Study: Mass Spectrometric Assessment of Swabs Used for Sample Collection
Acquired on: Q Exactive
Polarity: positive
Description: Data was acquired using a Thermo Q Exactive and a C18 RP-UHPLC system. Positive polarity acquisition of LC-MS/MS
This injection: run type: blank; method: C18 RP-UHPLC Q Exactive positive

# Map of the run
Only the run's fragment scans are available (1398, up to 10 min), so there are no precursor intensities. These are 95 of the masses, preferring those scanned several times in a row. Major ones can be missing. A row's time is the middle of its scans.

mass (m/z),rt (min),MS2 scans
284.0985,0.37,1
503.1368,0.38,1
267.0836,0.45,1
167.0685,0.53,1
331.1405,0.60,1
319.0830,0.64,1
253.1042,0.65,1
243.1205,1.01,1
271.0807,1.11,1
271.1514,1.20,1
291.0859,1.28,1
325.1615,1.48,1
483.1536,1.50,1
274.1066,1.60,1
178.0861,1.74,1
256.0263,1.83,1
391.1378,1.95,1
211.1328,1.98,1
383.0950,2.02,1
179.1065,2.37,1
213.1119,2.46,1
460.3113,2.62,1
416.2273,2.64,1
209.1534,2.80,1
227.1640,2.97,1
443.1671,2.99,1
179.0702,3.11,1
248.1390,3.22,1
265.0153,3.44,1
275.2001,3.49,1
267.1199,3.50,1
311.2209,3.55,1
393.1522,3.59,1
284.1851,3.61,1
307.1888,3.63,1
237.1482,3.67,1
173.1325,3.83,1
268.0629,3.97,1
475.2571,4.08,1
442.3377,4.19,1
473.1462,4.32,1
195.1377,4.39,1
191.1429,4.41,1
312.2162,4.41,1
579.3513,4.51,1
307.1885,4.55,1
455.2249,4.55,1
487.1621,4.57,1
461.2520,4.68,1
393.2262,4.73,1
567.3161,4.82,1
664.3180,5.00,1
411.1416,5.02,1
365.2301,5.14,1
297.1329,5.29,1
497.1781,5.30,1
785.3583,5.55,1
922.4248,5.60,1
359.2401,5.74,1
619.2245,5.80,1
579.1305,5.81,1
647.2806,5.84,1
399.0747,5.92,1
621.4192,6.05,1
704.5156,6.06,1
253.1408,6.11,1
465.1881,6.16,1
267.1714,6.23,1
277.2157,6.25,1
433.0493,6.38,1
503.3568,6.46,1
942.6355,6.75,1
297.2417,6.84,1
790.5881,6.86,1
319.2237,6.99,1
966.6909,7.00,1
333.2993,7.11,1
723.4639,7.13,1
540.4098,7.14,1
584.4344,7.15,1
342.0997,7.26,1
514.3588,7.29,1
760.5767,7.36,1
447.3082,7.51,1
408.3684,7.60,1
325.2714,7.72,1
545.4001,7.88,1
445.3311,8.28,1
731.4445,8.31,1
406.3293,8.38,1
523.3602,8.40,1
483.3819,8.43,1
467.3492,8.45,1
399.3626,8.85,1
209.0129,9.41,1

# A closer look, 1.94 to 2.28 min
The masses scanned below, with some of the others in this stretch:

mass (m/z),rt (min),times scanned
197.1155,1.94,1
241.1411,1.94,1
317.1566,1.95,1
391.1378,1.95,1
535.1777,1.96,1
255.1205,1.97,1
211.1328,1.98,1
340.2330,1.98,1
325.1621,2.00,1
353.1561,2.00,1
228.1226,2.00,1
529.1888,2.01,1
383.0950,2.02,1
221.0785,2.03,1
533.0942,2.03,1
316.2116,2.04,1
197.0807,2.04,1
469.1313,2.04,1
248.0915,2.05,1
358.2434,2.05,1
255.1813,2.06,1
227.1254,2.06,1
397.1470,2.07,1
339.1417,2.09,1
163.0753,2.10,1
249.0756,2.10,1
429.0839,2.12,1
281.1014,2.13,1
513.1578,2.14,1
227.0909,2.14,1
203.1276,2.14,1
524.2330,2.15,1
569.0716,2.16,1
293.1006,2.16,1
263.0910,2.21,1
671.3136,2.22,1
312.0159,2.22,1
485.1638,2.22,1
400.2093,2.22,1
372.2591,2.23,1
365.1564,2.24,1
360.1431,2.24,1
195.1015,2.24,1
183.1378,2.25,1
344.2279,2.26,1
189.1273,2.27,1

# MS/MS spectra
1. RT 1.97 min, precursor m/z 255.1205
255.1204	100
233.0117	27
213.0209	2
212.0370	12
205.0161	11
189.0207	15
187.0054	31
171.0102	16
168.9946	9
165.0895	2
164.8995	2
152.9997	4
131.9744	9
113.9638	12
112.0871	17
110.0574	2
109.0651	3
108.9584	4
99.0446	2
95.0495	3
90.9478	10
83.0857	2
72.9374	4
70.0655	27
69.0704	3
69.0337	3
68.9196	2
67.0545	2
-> Small ions: 112.0871 C5H10N3+, 99.0446 C5H7O2+, 83.0857 C6H11+, 70.0655 C4H8N+, 69.0704 C5H9+, 69.0337 C4H5O+, 67.0545 C5H7+. Possible markers: 70.0655 (proline immonium).

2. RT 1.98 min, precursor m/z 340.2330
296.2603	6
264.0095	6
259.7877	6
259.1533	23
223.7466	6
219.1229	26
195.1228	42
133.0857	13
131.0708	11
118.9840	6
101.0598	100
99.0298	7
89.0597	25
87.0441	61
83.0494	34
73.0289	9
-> Tentative composition C15H34NO7+.
Assigned peaks:
  73.0289 = C3H5O2+
  83.0494 = C5H7O+
  87.0441 = C4H7O2+
  89.0597 = C4H9O2+
  101.0598 = C5H9O2+
  131.0708 = C6H11O3+
  133.0857 = C6H13O3+
  195.1228 = C8H19O5+
  259.1533 = C13H23O5+

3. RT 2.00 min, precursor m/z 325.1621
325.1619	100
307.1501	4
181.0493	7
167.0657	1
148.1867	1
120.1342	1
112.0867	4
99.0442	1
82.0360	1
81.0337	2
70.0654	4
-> Candidate ion formulas, none certain: C13H21N6O4+, score 0.52. The first would be C13H20N6O4 as [M+H]+. If C13H21N6O4+: peaks explained: 307.1501 C13H19N6O3+, 181.0493 C9H9O4+, 112.0867 C5H10N3+, 99.0442 C5H7O2+, 81.0337 C5H5O+, 70.0654 C4H8N+.

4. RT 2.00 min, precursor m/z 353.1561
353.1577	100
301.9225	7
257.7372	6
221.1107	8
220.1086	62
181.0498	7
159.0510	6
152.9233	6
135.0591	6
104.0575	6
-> Tentative composition C16H26NaO7+. This scan alone may not settle the call.
Assigned peaks:
  181.0498 = C9H9O4+
  220.1086 = C13H16O3+•
  353.1577 = C16H26NaO7+ precursor

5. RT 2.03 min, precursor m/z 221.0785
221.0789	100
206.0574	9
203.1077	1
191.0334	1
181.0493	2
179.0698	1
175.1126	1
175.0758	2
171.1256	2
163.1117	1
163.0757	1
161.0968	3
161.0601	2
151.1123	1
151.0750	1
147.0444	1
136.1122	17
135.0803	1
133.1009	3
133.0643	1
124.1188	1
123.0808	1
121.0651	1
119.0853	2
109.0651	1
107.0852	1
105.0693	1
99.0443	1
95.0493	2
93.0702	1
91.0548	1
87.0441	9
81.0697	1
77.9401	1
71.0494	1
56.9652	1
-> Tentative composition C10H14NaO4+. This scan alone may not settle the call.

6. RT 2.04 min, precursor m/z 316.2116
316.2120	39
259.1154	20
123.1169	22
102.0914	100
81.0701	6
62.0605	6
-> Ion C16H30NO5+, likely [M+H]+ of C16H29NO5; structure open. Class: Fatty Acyls.
Candidates for C16H29NO5 [M+H]+, with the chance of each:
  COC(=O)CCC(=O)OCCN1C(C)(C)CC(O)CC1(C)C (0.11)
  CC1(C)CC(OC(=O)CCCC(=O)O)CC(C)(C)N1CCO (in silico) (0.03)
  COC(=O)CCC(=O)OC1CC(C)(C)N(CCO)C(C)(C)C1 (in silico) (0.03)
  something else (0.83)
Assigned peaks:
  62.0605 = C2H8NO+
  81.0701 = C6H9+
  102.0914 = C5H12NO+
  123.1169 = C9H15+
  316.2120 = C16H30NO5+ precursor

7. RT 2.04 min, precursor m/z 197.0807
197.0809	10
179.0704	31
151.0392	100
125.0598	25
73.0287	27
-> [M+H]+ of C10H12O4; best candidate, uncertain: beta-Hydroxypropiovanillone, COc1cc(C(=O)CCO)ccc1O.
Candidates for C10H12O4 [M+H]+, with the chance of each:
  beta-Hydroxypropiovanillone, COc1cc(C(=O)CCO)ccc1O (0.58)
  3-hydroxy-1-(3-hydroxy-4-methoxyphenyl)propan-1-one, COc1ccc(C(=O)CCO)cc1O (0.03)
  something else (0.39)
Assigned peaks:
  73.0287 = C3H5O2+
  125.0598 = C7H9O2+ (loss of C3H4O2)
  151.0392 = C8H7O3+ (loss of C2H6O)
  179.0704 = C10H11O3+ (loss of H2O)
  197.0809 = C10H13O4+ precursor

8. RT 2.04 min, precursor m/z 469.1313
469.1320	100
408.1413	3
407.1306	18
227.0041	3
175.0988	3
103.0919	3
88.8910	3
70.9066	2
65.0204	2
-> Tentative composition C19H26NaO12+. This scan alone may not settle the call.
Candidates for C19H26O12 [M+Na]+, with the chance of each:
  COc1cc(OC2OC(COC(=O)CC(C)(O)CC(=O)O)C(O)C(O)C2O)ccc1O (0.17)
  something else (0.83)
Assigned peaks:
  407.1306 = C18H24NaO9+ (loss of CH2O3)
  469.1320 = C19H26NaO12+ precursor

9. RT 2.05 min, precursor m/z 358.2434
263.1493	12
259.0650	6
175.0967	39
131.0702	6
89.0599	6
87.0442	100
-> Small ions: 131.0702 C6H11O3+, 89.0599 C4H9O2+, 87.0442 C4H7O2+.

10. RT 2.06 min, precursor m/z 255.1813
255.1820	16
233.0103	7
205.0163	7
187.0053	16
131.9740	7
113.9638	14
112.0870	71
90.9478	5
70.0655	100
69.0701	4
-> Tentative composition C12H23N4O2+.
Assigned peaks:
  69.0701 = C5H9+
  70.0655 = C4H8N+
  112.0870 = C5H10N3+
  255.1820 = C12H23N4O2+ precursor

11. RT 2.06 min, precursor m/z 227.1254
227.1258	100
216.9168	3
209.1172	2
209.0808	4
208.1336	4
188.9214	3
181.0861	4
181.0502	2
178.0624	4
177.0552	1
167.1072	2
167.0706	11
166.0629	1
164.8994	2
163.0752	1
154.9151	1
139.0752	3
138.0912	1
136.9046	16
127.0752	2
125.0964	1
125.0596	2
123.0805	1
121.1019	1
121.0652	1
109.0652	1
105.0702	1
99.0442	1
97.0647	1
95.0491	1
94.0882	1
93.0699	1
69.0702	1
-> No annotation.

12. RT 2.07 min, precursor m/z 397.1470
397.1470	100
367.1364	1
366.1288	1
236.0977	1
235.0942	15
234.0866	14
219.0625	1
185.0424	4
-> Tentatively Dihydrosyringin, COc1cc(CCCO)cc(OC)c1OC1OC(CO)C(O)C(O)C1O or a related isomer (C17H26O9, [M+Na]+). Class: Organooxygen compounds.
Assigned peaks:
  185.0424 = C6H10NaO5+
  219.0625 = C10H12NaO4+
  234.0866 = C11H15NaO4+•
  235.0942 = C11H16NaO4+
  367.1364 = C16H24NaO8+ (loss of CH2O)
  397.1470 = C17H26NaO9+ precursor

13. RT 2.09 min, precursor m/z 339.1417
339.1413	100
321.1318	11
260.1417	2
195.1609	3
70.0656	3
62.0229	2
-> Losses from the precursor: H2O to 321.1318. Small ions: 70.0656 C4H8N+. Possible markers: 70.0656 (proline immonium).

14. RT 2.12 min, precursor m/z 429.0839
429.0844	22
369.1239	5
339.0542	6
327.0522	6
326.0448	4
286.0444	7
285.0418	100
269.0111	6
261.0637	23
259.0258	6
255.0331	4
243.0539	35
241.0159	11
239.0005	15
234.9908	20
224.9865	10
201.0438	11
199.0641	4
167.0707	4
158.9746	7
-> Reads as metal adduct ion.

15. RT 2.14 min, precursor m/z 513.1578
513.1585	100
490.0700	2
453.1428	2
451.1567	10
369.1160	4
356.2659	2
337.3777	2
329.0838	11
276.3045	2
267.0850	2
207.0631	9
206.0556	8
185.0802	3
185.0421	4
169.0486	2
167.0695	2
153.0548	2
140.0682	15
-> Ion C21H30NaO13+, likely [M+Na]+ of C21H30O13; structure open.
Candidates for C21H30O13 [M+Na]+, with the chance of each:
  COc1cc(CO)cc(OC)c1OC1OC(COC(=O)CC(C)(O)CC(=O)O)C(O)C(O)C1O (in silico) (0.15)
  COc1cc(OC2OC(COC(=O)CC(C)(O)CC(=O)O)C(O)C(O)C2O)cc(OC)c1OC (in silico) (0.06)
  something else (0.79)
Assigned peaks:
  153.0548 = C8H9O3+
  167.0695 = C9H11O3+
  185.0421 = C6H10NaO5+
  185.0802 = C9H13O4+
  206.0556 = C9H11NaO4+•
  207.0631 = C9H12NaO4+
  267.0850 = C11H16NaO6+
  329.0838 = C12H18NaO9+
  369.1160 = C15H22NaO9+
  451.1567 = C20H28NaO10+ (loss of CH2O3)
  513.1585 = C21H30NaO13+ precursor

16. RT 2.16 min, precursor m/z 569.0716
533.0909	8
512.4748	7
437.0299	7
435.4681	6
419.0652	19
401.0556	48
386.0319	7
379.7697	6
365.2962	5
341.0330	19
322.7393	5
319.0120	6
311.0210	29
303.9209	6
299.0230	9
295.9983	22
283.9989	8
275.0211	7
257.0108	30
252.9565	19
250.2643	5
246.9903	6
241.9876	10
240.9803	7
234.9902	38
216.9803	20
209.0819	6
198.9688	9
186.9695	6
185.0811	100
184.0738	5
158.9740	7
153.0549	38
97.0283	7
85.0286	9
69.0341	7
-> Small ions: 153.0549 C8H9O3+, 97.0283 C5H5O2+, 85.0286 C4H5O2+, 69.0341 C4H5O+.

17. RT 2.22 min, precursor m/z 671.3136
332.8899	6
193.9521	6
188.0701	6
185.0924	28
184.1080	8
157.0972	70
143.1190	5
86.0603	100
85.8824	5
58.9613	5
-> Small ions: 157.0972 C7H13N2O2+, 86.0603 C4H8NO+.

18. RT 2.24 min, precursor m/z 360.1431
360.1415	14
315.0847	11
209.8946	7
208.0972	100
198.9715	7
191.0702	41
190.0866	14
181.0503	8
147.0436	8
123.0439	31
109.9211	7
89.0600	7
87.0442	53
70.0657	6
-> Ion C19H22NO6+, likely [M+H]+ of C19H21NO6; structure open.
Candidates for C19H21NO6 [M+H]+, with the chance of each:
  Oc1ccc(C2Oc3cc(O)c(C4CCCN4)c(O)c3CC2O)cc1O (in silico) (0.11)
  Oc1ccc(C2Oc3c(c(O)cc(O)c3C3CCCN3)CC2O)cc1O (in silico) (0.05)
  something else (0.84)
Assigned peaks:
  70.0657 = C4H8N+
  87.0442 = C4H7O2+
  89.0600 = C4H9O2+
  123.0439 = C7H7O2+
  147.0436 = C9H7O2+
  181.0503 = C9H9O4+
  190.0866 = C11H12NO2+
  191.0702 = C11H11O3+
  208.0972 = C11H14NO3+
  360.1415 = C19H22NO6+ precursor

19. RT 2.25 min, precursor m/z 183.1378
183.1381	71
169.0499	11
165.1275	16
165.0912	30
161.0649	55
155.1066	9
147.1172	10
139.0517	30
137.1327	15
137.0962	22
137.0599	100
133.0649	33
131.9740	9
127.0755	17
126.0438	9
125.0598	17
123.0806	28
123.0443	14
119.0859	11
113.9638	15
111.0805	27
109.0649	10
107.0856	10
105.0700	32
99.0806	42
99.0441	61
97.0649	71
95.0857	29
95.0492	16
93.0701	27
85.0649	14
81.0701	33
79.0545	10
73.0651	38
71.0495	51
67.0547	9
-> Ion C11H19O2+, likely [M+H]+ of C11H18O2; structure open.
Assigned peaks:
  67.0547 = C5H7+
  71.0495 = C4H7O+
  73.0651 = C4H9O+
  79.0545 = C6H7+
  81.0701 = C6H9+
  85.0649 = C5H9O+ (loss of C6H10O)
  93.0701 = C7H9+ (loss of C4H10O2)
  95.0492 = C6H7O+ (loss of C5H12O)
  95.0857 = C7H11+ (loss of C4H8O2)
  97.0649 = C6H9O+ (loss of C5H10O)
  99.0441 = C5H7O2+ (loss of C6H12)
  99.0806 = C6H11O+ (loss of C5H8O)
  105.0700 = C8H9+
  107.0856 = C8H11+ (loss of C3H8O2)
  109.0649 = C7H9O+ (loss of C4H10O)
  111.0805 = C7H11O+ (loss of C4H8O)
  119.0859 = C9H11+
  123.0806 = C8H11O+ (loss of C3H8O)
  125.0598 = C7H9O2+ (loss of C4H10)
  127.0755 = C7H11O2+ (loss of C4H8)
  137.0962 = C9H13O+ (loss of C2H6O)
  137.1327 = C10H17+ (loss of CH2O2)
  147.1172 = C11H15+ (loss of 2 H2O)
  155.1066 = C9H15O2+ (loss of C2H4)
  165.1275 = C11H17O+ (loss of H2O)
  183.1381 = C11H19O2+ precursor

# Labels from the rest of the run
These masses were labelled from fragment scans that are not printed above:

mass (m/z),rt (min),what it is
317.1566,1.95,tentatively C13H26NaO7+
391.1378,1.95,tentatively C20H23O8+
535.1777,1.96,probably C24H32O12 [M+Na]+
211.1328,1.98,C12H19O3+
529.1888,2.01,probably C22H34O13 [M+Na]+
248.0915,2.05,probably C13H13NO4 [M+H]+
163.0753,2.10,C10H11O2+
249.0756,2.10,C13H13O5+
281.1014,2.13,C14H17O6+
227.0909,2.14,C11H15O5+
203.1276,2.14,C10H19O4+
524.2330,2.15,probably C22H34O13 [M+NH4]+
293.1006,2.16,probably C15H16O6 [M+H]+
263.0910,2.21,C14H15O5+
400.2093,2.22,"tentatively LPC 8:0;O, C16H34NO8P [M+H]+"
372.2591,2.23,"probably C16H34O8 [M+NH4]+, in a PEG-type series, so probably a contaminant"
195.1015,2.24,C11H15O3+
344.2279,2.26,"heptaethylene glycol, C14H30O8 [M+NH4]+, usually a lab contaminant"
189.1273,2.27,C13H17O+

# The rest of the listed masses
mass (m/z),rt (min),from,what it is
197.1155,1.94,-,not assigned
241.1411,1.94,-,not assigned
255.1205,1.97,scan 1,not assigned
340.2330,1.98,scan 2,tentatively C15H34NO7+
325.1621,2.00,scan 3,not assigned
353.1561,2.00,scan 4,tentatively C16H26NaO7+
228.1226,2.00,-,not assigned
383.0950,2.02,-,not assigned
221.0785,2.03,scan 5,tentatively C10H14NaO4+
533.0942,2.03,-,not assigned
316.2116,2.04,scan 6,probably C16H29NO5 [M+H]+
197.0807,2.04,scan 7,"tentatively beta-Hydroxypropiovanillone, C10H12O4 [M+H]+"
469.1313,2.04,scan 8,tentatively C19H26NaO12+
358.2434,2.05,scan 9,not assigned
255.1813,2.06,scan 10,tentatively C12H23N4O2+
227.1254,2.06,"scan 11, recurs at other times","not assigned (perhaps background, or a peak's tail)"
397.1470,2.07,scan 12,"tentatively Dihydrosyringin or an isomer, C17H26O9 [M+Na]+"
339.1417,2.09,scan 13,not assigned
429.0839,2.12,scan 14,probably a metal adduct ion
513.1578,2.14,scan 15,probably C21H30O13 [M+Na]+
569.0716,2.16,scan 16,not assigned
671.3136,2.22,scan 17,not assigned
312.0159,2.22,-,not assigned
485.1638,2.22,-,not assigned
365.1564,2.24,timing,"probably [M+K]+ of the molecule that gives 344.2279 (heptaethylene glycol), usually a lab contaminant"
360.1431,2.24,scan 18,probably C19H21NO6 [M+H]+
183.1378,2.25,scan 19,probably C11H18O2 [M+H]+

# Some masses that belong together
- At 2.26 min, 2 masses probably come from one molecule, heptaethylene glycol (C14H30O8), usually a lab contaminant: 344.2279 [M+NH4]+ and 365.1564 [M+K]+.